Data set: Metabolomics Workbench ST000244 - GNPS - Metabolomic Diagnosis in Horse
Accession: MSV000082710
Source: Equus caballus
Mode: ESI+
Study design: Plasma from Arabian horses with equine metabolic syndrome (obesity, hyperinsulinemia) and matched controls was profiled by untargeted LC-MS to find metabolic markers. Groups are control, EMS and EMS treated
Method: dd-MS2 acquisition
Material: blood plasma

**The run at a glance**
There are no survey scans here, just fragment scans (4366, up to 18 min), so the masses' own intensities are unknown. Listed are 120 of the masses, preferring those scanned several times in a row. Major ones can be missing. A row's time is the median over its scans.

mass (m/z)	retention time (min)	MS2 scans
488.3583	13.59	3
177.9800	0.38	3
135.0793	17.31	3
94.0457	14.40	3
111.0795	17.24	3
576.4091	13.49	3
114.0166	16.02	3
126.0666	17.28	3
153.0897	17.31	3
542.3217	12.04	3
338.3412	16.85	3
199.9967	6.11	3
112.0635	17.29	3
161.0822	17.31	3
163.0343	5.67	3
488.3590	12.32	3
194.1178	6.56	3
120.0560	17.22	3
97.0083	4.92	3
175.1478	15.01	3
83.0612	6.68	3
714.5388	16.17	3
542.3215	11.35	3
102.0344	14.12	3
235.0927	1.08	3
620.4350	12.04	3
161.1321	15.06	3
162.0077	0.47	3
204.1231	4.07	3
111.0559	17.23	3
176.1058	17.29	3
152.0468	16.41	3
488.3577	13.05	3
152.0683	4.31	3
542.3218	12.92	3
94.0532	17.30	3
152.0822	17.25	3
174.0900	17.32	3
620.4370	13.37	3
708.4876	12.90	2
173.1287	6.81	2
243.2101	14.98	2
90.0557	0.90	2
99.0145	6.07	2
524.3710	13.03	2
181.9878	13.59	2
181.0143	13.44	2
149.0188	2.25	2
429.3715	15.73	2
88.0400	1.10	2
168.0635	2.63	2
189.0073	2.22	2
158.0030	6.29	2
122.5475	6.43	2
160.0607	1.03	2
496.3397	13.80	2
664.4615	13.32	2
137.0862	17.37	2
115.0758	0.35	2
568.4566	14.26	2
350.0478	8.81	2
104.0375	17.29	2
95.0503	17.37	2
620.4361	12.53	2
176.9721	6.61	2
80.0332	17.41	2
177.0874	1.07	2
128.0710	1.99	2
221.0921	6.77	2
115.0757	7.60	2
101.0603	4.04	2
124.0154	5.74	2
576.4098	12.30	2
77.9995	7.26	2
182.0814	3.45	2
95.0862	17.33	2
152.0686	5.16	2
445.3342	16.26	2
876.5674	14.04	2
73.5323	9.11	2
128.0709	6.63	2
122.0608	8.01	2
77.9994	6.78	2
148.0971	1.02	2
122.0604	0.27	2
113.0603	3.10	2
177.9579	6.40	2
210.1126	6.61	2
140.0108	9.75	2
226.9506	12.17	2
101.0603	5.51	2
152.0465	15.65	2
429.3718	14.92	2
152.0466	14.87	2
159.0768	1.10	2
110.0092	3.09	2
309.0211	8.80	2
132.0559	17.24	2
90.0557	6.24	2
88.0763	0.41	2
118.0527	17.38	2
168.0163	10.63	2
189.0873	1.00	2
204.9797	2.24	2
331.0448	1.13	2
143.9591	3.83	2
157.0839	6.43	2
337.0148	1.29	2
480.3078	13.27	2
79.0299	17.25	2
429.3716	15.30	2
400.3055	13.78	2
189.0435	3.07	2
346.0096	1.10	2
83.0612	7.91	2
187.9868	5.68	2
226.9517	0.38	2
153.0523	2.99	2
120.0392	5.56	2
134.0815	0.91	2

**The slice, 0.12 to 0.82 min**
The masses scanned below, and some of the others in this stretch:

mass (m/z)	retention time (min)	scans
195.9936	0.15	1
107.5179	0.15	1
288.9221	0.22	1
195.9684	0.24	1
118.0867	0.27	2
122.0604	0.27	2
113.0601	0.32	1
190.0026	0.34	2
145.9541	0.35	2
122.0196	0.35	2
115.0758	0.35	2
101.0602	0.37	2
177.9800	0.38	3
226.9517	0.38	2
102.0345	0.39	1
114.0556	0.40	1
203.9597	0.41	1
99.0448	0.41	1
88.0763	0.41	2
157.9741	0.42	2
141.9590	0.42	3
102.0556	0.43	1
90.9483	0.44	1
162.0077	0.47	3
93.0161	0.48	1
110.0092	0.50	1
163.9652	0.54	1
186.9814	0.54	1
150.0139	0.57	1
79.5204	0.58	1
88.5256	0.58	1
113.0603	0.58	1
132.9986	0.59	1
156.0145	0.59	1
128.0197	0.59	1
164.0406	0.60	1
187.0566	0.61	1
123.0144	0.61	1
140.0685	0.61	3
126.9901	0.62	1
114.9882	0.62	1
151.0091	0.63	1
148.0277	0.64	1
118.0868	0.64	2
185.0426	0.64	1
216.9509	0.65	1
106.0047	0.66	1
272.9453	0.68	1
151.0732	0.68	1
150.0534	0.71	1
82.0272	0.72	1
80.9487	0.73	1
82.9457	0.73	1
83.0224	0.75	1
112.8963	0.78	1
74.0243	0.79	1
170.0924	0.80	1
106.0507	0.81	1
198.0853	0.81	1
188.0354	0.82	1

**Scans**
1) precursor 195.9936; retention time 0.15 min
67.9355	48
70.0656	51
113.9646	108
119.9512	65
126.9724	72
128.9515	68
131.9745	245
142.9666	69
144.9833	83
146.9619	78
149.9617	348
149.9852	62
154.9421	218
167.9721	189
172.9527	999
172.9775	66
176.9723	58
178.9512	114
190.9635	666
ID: Reads as inorganic or metal-containing ion.

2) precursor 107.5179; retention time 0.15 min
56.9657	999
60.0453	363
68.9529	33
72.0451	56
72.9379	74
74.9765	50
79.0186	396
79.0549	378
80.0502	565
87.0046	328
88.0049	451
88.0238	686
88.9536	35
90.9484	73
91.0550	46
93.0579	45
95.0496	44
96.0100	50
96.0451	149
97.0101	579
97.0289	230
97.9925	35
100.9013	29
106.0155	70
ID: Formula: undetermined. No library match.

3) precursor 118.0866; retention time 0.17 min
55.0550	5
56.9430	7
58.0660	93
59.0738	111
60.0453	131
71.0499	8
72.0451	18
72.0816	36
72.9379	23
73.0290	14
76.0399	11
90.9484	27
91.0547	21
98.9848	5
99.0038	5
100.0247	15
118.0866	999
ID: Ion formula C5H12NO2+; adduct and structure open.
Peaks: m/z 118.0866 C5H12NO2+ precursor; m/z 76.0399 C2H6NO2+ (loss of C3H6); m/z 73.0290 C3H5O2+ (loss of C2H7N); m/z 72.0816 C4H10N+ (loss of CH2O2); m/z 72.0451 C3H6NO+ (loss of C2H6O); m/z 71.0499 C4H7O+ (loss of CH5NO); m/z 60.0453 C2H6NO+ (loss of C3H6O); m/z 58.0660 C3H8N+ (loss of C2H4O2); m/z 55.0550 C4H7+ (loss of CH5NO2)

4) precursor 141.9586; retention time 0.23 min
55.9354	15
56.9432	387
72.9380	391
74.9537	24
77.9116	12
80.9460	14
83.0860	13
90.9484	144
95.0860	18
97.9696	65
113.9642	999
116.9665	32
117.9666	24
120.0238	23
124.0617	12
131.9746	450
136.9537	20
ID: Reads as inorganic or metal-containing ion.

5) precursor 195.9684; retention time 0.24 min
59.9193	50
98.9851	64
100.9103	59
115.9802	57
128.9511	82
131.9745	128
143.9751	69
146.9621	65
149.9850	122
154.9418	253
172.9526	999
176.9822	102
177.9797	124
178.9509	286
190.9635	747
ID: Reads as inorganic or metal-containing ion.

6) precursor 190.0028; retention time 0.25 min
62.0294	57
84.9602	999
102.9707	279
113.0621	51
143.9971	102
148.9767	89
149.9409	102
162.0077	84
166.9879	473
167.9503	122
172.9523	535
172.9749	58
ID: Reads as inorganic or metal-containing ion.

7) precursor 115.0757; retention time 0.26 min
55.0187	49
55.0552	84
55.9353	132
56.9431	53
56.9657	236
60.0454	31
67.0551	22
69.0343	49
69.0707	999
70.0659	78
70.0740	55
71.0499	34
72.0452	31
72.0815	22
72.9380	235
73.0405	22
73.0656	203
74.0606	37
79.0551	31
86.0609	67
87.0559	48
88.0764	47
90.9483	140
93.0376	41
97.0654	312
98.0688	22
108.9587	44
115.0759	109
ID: C6H11O2+; most likely C6H10O2 as [M+H]+. No structure assigned. Class: Lactones.
Ranked candidates for C6H10O2 [M+H]+: 5-Hexanolide, CC1CCCC(=O)O1 0.08; Caprolactone, O=C1CCCCCO1 0.07; something else 0.85
Peaks: m/z 115.0759 C6H11O2+ precursor; m/z 97.0654 C6H9O+ (loss of H2O); m/z 73.0656 C4H9O+ (loss of C2H2O); m/z 69.0707 C5H9+ (loss of CH2O2); m/z 69.0343 C4H5O+ (loss of C2H6O); m/z 55.0552 C4H7+ (loss of C2H4O2); m/z 55.0187 C3H3O+ (loss of C3H8O)

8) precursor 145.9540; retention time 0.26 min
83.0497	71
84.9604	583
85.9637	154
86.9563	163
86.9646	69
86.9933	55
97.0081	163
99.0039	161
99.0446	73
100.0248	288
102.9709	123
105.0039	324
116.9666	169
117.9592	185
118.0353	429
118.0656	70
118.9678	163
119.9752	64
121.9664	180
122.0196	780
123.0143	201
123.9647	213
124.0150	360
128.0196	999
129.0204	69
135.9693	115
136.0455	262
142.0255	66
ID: Precursor loses CO to 117.9592. Formula: undetermined. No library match.

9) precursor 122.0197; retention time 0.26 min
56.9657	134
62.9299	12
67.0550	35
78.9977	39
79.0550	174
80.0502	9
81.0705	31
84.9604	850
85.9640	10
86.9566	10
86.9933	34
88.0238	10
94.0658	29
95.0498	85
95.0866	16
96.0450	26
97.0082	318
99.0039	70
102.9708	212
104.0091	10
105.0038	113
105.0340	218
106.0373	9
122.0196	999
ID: Formula: undetermined. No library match.

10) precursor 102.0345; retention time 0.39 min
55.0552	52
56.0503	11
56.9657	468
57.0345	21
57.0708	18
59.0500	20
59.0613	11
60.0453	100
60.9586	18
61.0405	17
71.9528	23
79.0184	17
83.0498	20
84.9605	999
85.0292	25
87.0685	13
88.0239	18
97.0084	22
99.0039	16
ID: Formula: undetermined. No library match.

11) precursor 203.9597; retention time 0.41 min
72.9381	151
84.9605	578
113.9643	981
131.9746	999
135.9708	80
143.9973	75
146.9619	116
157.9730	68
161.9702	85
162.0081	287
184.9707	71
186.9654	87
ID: Reads as inorganic or metal-containing ion.

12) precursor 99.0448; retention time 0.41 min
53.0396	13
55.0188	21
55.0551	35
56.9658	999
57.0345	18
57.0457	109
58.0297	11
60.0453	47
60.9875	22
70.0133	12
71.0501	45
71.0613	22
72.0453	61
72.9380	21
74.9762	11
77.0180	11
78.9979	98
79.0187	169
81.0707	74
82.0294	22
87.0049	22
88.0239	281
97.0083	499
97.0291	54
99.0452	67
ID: Small ions: 97.0291 C5H5O2+, 57.0457 C2H5N2+. Formula: undetermined. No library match.

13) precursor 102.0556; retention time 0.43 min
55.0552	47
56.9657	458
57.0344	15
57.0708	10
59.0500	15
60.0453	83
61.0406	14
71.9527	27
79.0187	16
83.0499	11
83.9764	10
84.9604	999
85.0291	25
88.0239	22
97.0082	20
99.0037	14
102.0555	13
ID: Ion formula C4H8NO2+; adduct and structure open. Much of the strong signal is not assigned to this ion.

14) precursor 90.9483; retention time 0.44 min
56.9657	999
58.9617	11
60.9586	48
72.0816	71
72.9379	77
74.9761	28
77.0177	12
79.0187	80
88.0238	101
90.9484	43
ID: Formula: undetermined. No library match.

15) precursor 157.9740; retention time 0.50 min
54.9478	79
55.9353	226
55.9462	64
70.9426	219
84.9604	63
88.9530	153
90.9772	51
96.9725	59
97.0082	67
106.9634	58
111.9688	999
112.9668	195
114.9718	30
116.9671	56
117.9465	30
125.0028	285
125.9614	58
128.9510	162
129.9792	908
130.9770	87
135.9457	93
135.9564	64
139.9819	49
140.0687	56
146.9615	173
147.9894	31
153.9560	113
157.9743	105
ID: Reads as inorganic or metal-containing ion.

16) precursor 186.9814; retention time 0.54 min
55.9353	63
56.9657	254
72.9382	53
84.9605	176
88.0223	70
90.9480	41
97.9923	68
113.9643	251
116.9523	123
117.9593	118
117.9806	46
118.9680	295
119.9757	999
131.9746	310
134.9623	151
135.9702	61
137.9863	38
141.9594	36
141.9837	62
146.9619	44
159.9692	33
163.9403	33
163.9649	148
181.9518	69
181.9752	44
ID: Reads as inorganic or metal-containing ion.

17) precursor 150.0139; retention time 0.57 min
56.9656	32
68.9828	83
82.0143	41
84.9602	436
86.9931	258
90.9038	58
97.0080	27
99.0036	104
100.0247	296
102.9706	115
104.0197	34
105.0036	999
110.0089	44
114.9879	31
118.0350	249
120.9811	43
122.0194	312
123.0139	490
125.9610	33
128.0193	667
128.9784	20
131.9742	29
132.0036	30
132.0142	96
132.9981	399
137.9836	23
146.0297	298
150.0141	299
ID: Reads as magnesium adduct ion (MgC4H7O3Na+).

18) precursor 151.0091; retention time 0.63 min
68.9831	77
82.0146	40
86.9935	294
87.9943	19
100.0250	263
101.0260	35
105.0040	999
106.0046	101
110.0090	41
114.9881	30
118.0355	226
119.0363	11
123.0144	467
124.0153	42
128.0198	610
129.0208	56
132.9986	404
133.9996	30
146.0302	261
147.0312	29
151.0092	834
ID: Reads as magnesium adduct ion (MgC3H6NO3Na+). A better scan would help confirm this.

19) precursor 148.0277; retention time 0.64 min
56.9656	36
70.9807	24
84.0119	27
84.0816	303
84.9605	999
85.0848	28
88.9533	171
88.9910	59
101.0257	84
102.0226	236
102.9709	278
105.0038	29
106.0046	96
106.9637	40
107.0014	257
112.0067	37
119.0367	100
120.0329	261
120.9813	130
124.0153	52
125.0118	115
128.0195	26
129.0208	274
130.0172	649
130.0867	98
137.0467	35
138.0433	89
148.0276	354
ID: Precursor loses H2O to 130.0172, CO to 120.0329, C2H7N to 102.9709, CH2O2 to 102.0226. Formula: undetermined. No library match.

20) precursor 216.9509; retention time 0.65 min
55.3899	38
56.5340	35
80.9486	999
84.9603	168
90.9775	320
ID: Reads as inorganic or metal-containing ion.

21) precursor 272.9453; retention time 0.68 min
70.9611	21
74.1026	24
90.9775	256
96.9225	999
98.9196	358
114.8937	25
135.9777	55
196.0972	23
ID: Reads as inorganic or metal-containing ion.

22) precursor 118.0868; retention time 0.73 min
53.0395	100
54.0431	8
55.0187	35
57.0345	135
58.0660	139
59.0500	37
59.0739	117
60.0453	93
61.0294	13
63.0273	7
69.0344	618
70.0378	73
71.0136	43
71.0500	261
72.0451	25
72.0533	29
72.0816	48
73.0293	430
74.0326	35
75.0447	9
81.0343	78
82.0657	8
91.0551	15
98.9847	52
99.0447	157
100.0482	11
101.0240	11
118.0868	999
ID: Ion formula C5H12NO2+; adduct and structure open.
Peaks: m/z 118.0868 C5H12NO2+ precursor; m/z 73.0293 C3H5O2+ (loss of C2H7N); m/z 72.0816 C4H10N+ (loss of CH2O2); m/z 72.0451 C3H6NO+ (loss of C2H6O); m/z 71.0500 C4H7O+ (loss of CH5NO); m/z 69.0344 C4H5O+; m/z 60.0453 C2H6NO+ (loss of C3H6O); m/z 59.0500 C3H7O+ (loss of C2H5NO); m/z 58.0660 C3H8N+ (loss of C2H4O2); m/z 57.0345 C3H5O+ (loss of C2H7NO); m/z 55.0187 C3H3O+; m/z 53.0395 C4H5+

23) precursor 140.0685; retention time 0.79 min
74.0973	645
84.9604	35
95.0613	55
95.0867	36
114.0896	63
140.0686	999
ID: Tentative composition C5H11NNaO2+. May be an in-source fragment.

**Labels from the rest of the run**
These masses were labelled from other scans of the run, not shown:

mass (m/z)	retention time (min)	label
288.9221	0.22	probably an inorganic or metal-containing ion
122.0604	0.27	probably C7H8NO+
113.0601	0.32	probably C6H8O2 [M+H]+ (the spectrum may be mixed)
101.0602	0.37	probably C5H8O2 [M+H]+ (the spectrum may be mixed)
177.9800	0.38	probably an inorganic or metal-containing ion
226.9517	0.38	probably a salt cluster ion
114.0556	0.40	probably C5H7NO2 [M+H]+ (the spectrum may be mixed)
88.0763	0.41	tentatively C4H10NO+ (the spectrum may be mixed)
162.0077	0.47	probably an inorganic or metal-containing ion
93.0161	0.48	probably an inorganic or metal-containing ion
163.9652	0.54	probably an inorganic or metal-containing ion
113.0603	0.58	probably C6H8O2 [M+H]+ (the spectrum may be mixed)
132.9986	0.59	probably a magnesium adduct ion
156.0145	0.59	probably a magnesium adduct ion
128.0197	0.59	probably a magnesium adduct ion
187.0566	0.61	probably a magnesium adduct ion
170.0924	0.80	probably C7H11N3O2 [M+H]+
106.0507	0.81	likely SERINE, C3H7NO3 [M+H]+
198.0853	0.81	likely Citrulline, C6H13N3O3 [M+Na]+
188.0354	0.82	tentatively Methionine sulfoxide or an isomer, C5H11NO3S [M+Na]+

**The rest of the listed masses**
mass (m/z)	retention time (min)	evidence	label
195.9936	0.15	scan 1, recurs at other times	probably an inorganic or metal-containing ion (perhaps background, or a peak's tail)
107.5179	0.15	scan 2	unknown
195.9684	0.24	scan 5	probably an inorganic or metal-containing ion
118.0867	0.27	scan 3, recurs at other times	C5H12NO2+ (perhaps background, or a peak's tail)
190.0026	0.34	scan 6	probably an inorganic or metal-containing ion
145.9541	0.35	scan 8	unknown
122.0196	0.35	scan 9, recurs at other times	unknown (perhaps background, or a peak's tail)
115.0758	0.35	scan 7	probably C6H10O2 [M+H]+
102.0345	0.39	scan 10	unknown
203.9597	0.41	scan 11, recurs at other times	probably an inorganic or metal-containing ion (perhaps background, or a peak's tail)
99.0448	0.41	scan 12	unknown
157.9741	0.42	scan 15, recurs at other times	probably an inorganic or metal-containing ion (perhaps background, or a peak's tail)
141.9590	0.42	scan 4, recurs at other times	probably an inorganic or metal-containing ion (perhaps background, or a peak's tail)
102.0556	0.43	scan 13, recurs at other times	probably C4H8NO2+ (the spectrum may be mixed) (perhaps background, or a peak's tail)
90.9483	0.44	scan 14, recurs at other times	unknown (perhaps background, or a peak's tail)
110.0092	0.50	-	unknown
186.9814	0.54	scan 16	probably an inorganic or metal-containing ion
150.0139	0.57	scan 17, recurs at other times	probably a magnesium adduct ion (perhaps background, or a peak's tail)
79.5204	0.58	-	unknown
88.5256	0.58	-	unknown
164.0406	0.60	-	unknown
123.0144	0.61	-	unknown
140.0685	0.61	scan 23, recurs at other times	tentatively C5H11NNaO2+ (perhaps background, or a peak's tail)
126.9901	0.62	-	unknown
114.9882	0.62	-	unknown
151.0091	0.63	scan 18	probably a magnesium adduct ion
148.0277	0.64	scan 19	unknown
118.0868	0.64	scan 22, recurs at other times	C5H12NO2+ (perhaps background, or a peak's tail)
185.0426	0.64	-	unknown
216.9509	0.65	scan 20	probably an inorganic or metal-containing ion
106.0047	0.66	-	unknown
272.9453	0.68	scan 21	probably an inorganic or metal-containing ion
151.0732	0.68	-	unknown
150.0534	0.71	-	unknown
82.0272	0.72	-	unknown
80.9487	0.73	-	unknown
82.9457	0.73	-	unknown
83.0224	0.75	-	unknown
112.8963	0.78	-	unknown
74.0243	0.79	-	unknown